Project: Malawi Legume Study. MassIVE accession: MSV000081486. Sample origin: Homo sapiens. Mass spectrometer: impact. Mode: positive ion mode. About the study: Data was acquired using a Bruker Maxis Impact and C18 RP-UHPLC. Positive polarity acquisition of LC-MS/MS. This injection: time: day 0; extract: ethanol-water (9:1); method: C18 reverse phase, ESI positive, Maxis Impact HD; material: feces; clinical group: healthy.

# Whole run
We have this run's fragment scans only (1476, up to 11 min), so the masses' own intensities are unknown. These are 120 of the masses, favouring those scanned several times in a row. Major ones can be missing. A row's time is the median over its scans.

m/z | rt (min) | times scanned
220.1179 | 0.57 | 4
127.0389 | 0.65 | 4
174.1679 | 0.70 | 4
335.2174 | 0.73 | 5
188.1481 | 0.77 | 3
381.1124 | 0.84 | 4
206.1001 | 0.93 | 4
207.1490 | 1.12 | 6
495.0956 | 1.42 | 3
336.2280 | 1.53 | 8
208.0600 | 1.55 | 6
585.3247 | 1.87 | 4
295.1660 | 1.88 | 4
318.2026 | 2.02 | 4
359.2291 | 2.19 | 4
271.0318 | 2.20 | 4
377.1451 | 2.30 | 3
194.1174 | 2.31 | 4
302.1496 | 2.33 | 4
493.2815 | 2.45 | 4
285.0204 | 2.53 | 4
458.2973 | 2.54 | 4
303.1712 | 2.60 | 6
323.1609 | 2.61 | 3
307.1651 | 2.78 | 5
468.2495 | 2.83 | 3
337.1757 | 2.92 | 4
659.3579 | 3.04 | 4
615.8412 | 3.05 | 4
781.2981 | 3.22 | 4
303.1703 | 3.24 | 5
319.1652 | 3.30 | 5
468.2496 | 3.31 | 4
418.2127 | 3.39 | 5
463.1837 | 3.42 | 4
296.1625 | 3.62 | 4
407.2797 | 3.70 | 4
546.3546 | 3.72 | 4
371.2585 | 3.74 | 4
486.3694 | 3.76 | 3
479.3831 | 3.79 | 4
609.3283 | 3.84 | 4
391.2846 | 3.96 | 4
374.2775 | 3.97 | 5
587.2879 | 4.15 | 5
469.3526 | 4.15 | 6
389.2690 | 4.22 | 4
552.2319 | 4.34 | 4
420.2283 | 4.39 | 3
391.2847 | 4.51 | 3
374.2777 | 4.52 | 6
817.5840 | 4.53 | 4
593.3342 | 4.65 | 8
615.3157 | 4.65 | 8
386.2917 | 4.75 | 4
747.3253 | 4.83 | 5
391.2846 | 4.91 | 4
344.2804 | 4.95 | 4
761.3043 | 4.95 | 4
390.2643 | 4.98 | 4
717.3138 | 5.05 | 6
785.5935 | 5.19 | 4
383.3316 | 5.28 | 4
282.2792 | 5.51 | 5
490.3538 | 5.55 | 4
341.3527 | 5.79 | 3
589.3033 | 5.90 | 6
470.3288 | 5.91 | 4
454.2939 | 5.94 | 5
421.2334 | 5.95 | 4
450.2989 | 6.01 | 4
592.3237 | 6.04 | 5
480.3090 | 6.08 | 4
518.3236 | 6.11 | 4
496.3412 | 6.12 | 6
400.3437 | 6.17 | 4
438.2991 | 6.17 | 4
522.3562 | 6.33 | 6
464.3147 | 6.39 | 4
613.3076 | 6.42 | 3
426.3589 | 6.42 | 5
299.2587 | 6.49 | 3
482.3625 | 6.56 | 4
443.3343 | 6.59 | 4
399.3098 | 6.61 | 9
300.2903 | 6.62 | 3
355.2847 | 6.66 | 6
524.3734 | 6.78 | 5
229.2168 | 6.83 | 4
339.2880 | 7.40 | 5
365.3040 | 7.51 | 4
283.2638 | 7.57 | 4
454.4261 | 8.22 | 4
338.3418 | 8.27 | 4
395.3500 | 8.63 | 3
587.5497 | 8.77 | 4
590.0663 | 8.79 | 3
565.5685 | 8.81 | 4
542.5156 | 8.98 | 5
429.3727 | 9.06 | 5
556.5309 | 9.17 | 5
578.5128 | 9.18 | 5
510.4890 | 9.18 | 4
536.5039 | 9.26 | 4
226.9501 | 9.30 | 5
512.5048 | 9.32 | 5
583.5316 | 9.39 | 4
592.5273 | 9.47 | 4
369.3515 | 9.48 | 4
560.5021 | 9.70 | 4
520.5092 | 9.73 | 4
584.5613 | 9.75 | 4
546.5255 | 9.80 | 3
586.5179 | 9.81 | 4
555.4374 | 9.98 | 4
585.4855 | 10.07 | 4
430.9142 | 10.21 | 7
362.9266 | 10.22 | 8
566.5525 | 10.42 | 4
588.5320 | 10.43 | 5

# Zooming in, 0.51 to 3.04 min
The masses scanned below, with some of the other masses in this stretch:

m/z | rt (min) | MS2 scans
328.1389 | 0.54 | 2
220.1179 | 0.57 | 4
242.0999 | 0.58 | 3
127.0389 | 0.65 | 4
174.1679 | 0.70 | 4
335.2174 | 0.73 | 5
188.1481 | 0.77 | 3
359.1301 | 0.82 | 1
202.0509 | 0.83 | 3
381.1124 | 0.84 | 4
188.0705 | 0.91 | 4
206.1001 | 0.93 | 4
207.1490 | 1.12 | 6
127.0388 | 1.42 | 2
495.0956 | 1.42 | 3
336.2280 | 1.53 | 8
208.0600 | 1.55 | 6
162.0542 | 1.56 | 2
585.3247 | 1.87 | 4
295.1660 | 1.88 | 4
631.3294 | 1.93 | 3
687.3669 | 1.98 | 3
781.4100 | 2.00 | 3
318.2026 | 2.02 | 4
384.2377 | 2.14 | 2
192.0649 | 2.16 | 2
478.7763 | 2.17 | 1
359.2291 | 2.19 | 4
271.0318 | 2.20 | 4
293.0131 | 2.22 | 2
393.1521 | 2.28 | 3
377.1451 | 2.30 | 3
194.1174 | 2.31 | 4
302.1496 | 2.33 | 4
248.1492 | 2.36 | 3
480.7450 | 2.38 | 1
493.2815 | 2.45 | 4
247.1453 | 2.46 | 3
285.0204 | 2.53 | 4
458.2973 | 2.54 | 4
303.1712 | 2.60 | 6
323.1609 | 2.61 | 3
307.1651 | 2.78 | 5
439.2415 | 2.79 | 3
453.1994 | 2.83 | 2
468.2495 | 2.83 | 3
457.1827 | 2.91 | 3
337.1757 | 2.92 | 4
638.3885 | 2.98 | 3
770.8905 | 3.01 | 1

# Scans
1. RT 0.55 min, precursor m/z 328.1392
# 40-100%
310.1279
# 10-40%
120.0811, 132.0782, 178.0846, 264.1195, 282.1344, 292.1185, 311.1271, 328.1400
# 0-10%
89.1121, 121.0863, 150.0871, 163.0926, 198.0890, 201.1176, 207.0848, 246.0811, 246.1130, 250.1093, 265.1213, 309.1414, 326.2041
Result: The ion is C15H22NO7+.
Peak assignments: 120.0811: C8H10N+; 246.1130: C14H16NO3+; 282.1344: C14H20NO5+ loss of CH2O2; 292.1185: C15H18NO5+ loss of 2 H2O; 310.1279: C15H20NO6+ loss of H2O; 328.1400: precursor

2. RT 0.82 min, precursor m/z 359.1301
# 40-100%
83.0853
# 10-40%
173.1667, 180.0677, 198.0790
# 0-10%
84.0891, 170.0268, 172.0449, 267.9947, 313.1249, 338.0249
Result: Tentatively Cyclamate, O=S(=O)(O)NC1CCCCC1 (C6H13NO3S, [2M+H]+). Another ion of the same compound would help confirm this.
Peak assignments: 83.0853: C6H11+; 198.0790: C6H16NO4S+

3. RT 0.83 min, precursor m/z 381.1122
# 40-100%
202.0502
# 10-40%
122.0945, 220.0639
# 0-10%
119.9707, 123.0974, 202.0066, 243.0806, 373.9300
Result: Appears at about the same time as scan 2, and the two masses fit one molecule, C6H13NO3S, as [2M+H]+ there and [2M+Na]+ here. So this ion is probably C12H26N2NaO6S2+.
Peak assignments: 122.0945: C6H13NNa+; 220.0639: C8H14NO4S+

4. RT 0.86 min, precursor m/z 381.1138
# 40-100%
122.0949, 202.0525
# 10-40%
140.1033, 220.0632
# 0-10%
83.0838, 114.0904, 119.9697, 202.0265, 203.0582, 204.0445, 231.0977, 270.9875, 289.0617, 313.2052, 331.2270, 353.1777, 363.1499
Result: Comes out with scan 2, and the two masses fit one molecule, C6H13NO3S, as [2M+H]+ there and [2M+Na]+ here. So this ion is probably C12H26N2NaO6S2+.
Peak assignments: 202.0525: C8H12NO3S+; 220.0632: C8H14NO4S+

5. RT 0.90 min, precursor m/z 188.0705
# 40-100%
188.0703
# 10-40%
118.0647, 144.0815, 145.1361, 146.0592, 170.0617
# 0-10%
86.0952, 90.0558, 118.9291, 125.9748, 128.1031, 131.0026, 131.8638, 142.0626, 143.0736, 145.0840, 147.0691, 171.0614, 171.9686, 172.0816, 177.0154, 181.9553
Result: The ion is C11H10NO2+.
Peak assignments: 118.0647: C8H8N+ loss of C3H2O2; 143.0736: C10H9N+•; 144.0815: C10H10N+ loss of CO2; 146.0592: C9H8NO+ loss of C2H2O; 188.0703: precursor

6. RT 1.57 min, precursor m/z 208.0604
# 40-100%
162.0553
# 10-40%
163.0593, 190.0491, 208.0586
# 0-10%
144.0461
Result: C10H10NO4+; most likely C10H9NO4 as [M+H]+. No structure assigned.
Peak assignments: 162.0553: C9H8NO2+ loss of CH2O2; 190.0491: C10H8NO3+ loss of H2O; 208.0586: precursor
Chance of each structure for C10H9NO4 [M+H]+: 2-(6-hydroxy-2-oxo-1,3-dihydroindol-3-yl)acetic acid, O=C(O)CC1C(=O)Nc2cc(O)ccc21: 0.08; 2-(7-hydroxy-2-oxo-1,3-dihydroindol-3-yl)acetic acid, O=C(O)CC1C(=O)Nc2c(O)cccc21: 0.07; 2-(5-hydroxy-2-oxo-1,3-dihydroindol-3-yl)acetic acid, O=C(O)CC1C(=O)Nc2ccc(O)cc21 (in silico): 0.05; other: 0.80

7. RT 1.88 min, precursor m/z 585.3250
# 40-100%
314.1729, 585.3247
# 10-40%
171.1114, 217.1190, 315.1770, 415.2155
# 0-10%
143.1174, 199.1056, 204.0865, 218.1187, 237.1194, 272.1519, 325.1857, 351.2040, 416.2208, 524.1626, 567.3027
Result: C26H45N6O9+; most likely C26H44N6O9 as [M+H]+. No structure assigned. Likely class: Polypeptides.
Peak assignments: 217.1190: C10H13N6+; 415.2155: C13H31N6O9+; 585.3247: precursor
Chance of each structure for C26H44N6O9 [M+H]+: CC(N)C(=O)NC(C(=O)NC(C(=O)N1CCCC1C(=O)N1CCCC1C(=O)NC(C(=O)O)C(C)O)C(C)O)C(C)C (in silico): 0.15; other: 0.85

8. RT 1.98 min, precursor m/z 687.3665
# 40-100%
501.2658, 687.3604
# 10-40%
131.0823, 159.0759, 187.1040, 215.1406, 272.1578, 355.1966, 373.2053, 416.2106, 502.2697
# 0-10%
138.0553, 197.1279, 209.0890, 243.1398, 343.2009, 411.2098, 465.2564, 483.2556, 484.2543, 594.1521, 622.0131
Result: Fragments with one fitting formula: 159.0759 C6H11N2O3+, 138.0553 C7H8NO2+.

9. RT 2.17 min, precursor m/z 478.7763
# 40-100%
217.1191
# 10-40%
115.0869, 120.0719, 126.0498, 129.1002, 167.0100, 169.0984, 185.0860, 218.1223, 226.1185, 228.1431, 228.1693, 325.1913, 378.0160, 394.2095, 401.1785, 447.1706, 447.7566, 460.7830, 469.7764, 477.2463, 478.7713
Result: Fragments with one fitting formula: 115.0869 C5H11N2O+.

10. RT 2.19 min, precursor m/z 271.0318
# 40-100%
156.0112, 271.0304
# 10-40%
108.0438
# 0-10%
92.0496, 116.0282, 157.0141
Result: [M+H]+ of sulfamethizole (C9H10N4O2S2); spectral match. Cc1nnc(NS(=O)(=O)c2ccc(N)cc2)s1. Compound class: Benzene and substituted derivatives.
Peak assignments: 92.0496: C6H6N+; 108.0438: C6H6NO+; 116.0282: C3H6N3S+; 156.0112: C6H6NO2S+; 271.0304: precursor

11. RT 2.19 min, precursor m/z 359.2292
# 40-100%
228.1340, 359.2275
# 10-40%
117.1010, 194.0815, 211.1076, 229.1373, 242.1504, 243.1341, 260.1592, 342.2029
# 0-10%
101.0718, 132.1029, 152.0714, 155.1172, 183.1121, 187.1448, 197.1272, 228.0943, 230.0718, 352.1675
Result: The ion is C16H31N4O5+.
Peak assignments: 155.1172: C8H15N2O+; 194.0815: C10H12NO3+; 197.1272: C10H17N2O2+; 211.1076: C10H15N2O3+; 228.1340: C10H18N3O3+; 242.1504: C11H20N3O3+; 243.1341: C11H19N2O4+; 260.1592: C11H22N3O4+ loss of C5H9NO; 342.2029: C16H28N3O5+ loss of NH3; 359.2275: precursor
Chance of each structure for C16H30N4O5 [M+H]+: Val-Gln-Leu, CC(C)CC(NC(=O)C(CCC(N)=O)NC(=O)C(N)C(C)C)C(=O)O: 0.21; Val-Gln-Ile, CCC(C)C(NC(=O)C(CCC(N)=O)NC(=O)C(N)C(C)C)C(=O)O: 0.12; Gln-Val-Leu, CC(C)CC(NC(=O)C(NC(=O)C(N)CCC(N)=O)C(C)C)C(=O)O: 0.05; other: 0.62

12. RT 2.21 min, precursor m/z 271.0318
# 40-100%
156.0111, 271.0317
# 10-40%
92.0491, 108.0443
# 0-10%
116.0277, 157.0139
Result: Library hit: sulfamethizole; C9H10N4O2S2; [M+H]+; Cc1nnc(NS(=O)(=O)c2ccc(N)cc2)s1. Stereochemistry is not determined. Class: Benzene and substituted derivatives.
Peak assignments: 92.0491: C6H6N+; 108.0443: C6H6NO+; 116.0277: C3H6N3S+; 156.0111: C6H6NO2S+; 271.0317: precursor

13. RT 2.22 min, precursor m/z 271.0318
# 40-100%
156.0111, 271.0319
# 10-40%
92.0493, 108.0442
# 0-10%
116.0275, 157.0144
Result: C9H10N4O2S2, seen as [M+H]+. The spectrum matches sulfamethizole, Cc1nnc(NS(=O)(=O)c2ccc(N)cc2)s1 (MSI level 2). A positional isomer or stereoisomer could give the same spectrum. Class: Benzenoids > Benzene and substituted derivatives.
Peak assignments: 92.0493: C6H6N+; 108.0442: C6H6NO+; 116.0275: C3H6N3S+; 156.0111: C6H6NO2S+; 271.0319: precursor

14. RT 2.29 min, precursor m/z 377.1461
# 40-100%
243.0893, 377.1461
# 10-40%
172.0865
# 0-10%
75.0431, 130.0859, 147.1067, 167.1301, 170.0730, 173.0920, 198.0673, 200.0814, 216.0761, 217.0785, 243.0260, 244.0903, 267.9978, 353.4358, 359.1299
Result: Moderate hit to Riboflavin, n1c2c(=O)[nH]c(=O)nc-2n(CC(O)C(O)C(O)CO)c2cc(C)c(C)cc12; C17H20N4O6 as [M+H]+. The formula is firmer than the structure. Compound class: Organoheterocyclic compounds / Pteridines and derivatives.
Peak assignments: 75.0431: C3H7O2+; 172.0865: C10H10N3+; 198.0673: C13H10O2+•; 200.0814: C11H10N3O+; 216.0761: C11H10N3O2+; 243.0893: C14H13NO3+•; 377.1461: precursor

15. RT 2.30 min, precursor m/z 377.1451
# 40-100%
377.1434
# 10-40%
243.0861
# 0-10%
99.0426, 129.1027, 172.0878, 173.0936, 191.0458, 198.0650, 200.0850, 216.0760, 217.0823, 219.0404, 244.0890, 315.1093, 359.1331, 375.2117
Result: C17H20N4O6, [M+H]+: Riboflavin or an isomer (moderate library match). Cc1cc2nc3c(=O)[nH]c(=O)nc-3n(CC(O)C(O)C(O)CO)c2cc1C. Class: Pteridines and derivatives.
Peak assignments: 172.0878: C12H12O+•; 198.0650: C11H8N3O+; 243.0861: C11H15O6+; 359.1331: C17H19N4O5+ loss of H2O; 377.1434: precursor

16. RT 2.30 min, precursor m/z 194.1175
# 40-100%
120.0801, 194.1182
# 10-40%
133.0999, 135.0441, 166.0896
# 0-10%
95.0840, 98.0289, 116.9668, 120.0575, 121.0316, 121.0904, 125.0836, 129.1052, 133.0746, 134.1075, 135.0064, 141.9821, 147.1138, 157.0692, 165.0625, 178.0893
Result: C11H16NO2+; most likely C11H15NO2 as [M+H]+. No structure assigned.
Peak assignments: 120.0801: C8H10N+ loss of C3H6O2; 135.0441: C8H7O2+ loss of C3H9N; 194.1182: precursor

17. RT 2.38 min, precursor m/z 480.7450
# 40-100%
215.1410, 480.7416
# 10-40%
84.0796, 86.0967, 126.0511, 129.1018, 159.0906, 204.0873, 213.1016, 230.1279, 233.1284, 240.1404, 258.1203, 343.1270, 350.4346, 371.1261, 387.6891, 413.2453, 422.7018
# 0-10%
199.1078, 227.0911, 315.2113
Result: Fragments with one fitting formula: 129.1018 C6H13N2O+, 86.0967 C5H12N+. Possible markers: 86.0967 (leucine or isoleucine immonium).

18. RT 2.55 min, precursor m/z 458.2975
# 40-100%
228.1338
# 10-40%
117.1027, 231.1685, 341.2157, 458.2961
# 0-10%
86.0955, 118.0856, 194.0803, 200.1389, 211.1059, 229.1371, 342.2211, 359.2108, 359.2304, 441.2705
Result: C21H40N5O6+; most likely C21H39N5O6 as [M+H]+. No structure assigned.
Peak assignments: 86.0955: C5H12N+; 117.1027: C5H13N2O+; 200.1389: C9H18N3O2+; 228.1338: C10H18N3O3+; 441.2705: C21H37N4O6+ loss of NH3; 458.2961: precursor

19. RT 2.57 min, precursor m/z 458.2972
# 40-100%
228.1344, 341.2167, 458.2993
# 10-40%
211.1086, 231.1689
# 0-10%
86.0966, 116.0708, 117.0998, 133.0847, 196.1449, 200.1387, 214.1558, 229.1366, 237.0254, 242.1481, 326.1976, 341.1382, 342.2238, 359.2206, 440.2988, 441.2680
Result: C21H40N5O6+; most likely C21H39N5O6 as [M+H]+. No structure assigned.
Peak assignments: 86.0966: C5H12N+; 196.1449: C10H18N3O+; 200.1387: C9H18N3O2+; 228.1344: C10H18N3O3+; 341.2167: C16H29N4O4+; 441.2680: C21H37N4O6+ loss of NH3; 458.2993: precursor

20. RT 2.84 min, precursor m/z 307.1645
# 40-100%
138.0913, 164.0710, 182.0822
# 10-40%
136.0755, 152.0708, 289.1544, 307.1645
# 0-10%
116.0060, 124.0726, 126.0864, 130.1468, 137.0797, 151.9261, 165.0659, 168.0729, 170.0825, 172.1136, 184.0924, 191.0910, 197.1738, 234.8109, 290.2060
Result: The ion is C16H23N2O4+.
Peak assignments: 136.0755: C8H10NO+; 138.0913: C8H12NO+; 152.0708: C8H10NO2+; 164.0710: C9H10NO2+; 289.1544: C16H21N2O3+ loss of H2O; 307.1645: precursor

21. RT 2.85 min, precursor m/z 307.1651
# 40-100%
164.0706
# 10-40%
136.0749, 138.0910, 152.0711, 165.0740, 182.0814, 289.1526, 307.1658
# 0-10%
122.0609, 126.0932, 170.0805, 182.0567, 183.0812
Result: The ion is C16H23N2O4+.
Peak assignments: 136.0749: C8H10NO+; 138.0910: C8H12NO+; 152.0711: C8H10NO2+; 164.0706: C9H10NO2+; 170.0805: C8H12NO3+; 182.0814: C9H12NO3+; 307.1658: precursor

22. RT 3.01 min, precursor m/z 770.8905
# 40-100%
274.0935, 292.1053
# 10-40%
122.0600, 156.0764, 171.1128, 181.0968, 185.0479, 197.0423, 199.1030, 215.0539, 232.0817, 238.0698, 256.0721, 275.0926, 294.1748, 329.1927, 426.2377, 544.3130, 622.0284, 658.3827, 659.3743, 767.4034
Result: Fragments with one fitting formula: 171.1128 C8H15N2O2+, 156.0764 C6H10N3O2+, 122.0600 C7H8NO+.

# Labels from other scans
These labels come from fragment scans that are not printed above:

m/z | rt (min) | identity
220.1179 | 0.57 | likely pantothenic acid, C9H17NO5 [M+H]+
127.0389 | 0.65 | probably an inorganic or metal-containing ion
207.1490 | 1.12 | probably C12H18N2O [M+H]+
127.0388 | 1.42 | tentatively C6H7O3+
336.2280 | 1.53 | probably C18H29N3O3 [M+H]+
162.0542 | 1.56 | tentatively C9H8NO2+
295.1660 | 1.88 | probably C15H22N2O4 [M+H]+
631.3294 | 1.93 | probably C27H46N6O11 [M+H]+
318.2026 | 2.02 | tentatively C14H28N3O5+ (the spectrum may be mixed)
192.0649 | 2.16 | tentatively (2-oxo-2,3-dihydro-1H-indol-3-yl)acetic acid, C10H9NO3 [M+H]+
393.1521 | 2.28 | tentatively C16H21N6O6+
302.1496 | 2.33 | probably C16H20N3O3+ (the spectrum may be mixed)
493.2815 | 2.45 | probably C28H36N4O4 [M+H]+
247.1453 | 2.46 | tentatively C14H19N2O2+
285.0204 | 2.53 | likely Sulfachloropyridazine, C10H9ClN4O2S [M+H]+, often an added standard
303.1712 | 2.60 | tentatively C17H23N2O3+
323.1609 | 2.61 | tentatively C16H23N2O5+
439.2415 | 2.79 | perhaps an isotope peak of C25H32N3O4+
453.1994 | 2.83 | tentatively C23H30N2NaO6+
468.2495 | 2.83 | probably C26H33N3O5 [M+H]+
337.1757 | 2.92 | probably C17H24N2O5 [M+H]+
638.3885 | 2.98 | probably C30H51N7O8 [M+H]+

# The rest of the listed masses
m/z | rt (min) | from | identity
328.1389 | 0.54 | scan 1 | C15H22NO7+
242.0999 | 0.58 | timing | probably [M+Na]+ of the molecule that gives 220.1179 (likely pantothenic acid)
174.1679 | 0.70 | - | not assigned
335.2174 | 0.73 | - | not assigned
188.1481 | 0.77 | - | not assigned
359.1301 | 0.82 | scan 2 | tentatively Cyclamate, C6H13NO3S [2M+H]+
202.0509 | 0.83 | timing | probably [M+Na]+ of the molecule that gives 359.1301 (tentatively Cyclamate)
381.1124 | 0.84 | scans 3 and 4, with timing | probably [2M+Na]+ of the molecule that gives 359.1301 (tentatively Cyclamate)
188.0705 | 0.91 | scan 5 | C11H10NO2+
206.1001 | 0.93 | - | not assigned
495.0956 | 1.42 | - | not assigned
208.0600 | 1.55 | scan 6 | probably C10H9NO4 [M+H]+
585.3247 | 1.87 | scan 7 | probably C26H44N6O9 [M+H]+
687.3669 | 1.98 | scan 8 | not assigned
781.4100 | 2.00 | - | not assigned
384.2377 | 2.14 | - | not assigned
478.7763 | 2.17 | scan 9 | not assigned
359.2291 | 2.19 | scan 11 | C16H31N4O5+
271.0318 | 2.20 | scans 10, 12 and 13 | putatively sulfamethizole, C9H10N4O2S2 [M+H]+, often an added standard
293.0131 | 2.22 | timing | probably [M+Na]+ of the molecule that gives 271.0318 (putatively sulfamethizole), often an added standard
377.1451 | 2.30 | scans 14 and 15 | tentatively Riboflavin or an isomer, C17H20N4O6 [M+H]+
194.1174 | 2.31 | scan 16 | probably C11H15NO2 [M+H]+
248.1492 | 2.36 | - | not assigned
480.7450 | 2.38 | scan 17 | not assigned
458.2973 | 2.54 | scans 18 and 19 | probably C21H39N5O6 [M+H]+
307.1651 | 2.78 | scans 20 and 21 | C16H23N2O4+
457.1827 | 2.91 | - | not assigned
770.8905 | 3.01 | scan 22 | not assigned

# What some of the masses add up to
- At 0.57 min, 2 masses probably come from one molecule, likely pantothenic acid (C9H17NO5): 220.1179 [M+H]+ and 242.0999 [M+Na]+.
- At 0.82 min, 3 masses probably come from one molecule, tentatively Cyclamate (C6H13NO3S): 359.1301 [2M+H]+, 202.0509 [M+Na]+ and 381.1124 [2M+Na]+.
- At 2.20 min, 2 masses probably come from one molecule, putatively sulfamethizole (C9H10N4O2S2), often an added standard: 271.0318 [M+H]+ and 293.0131 [M+Na]+.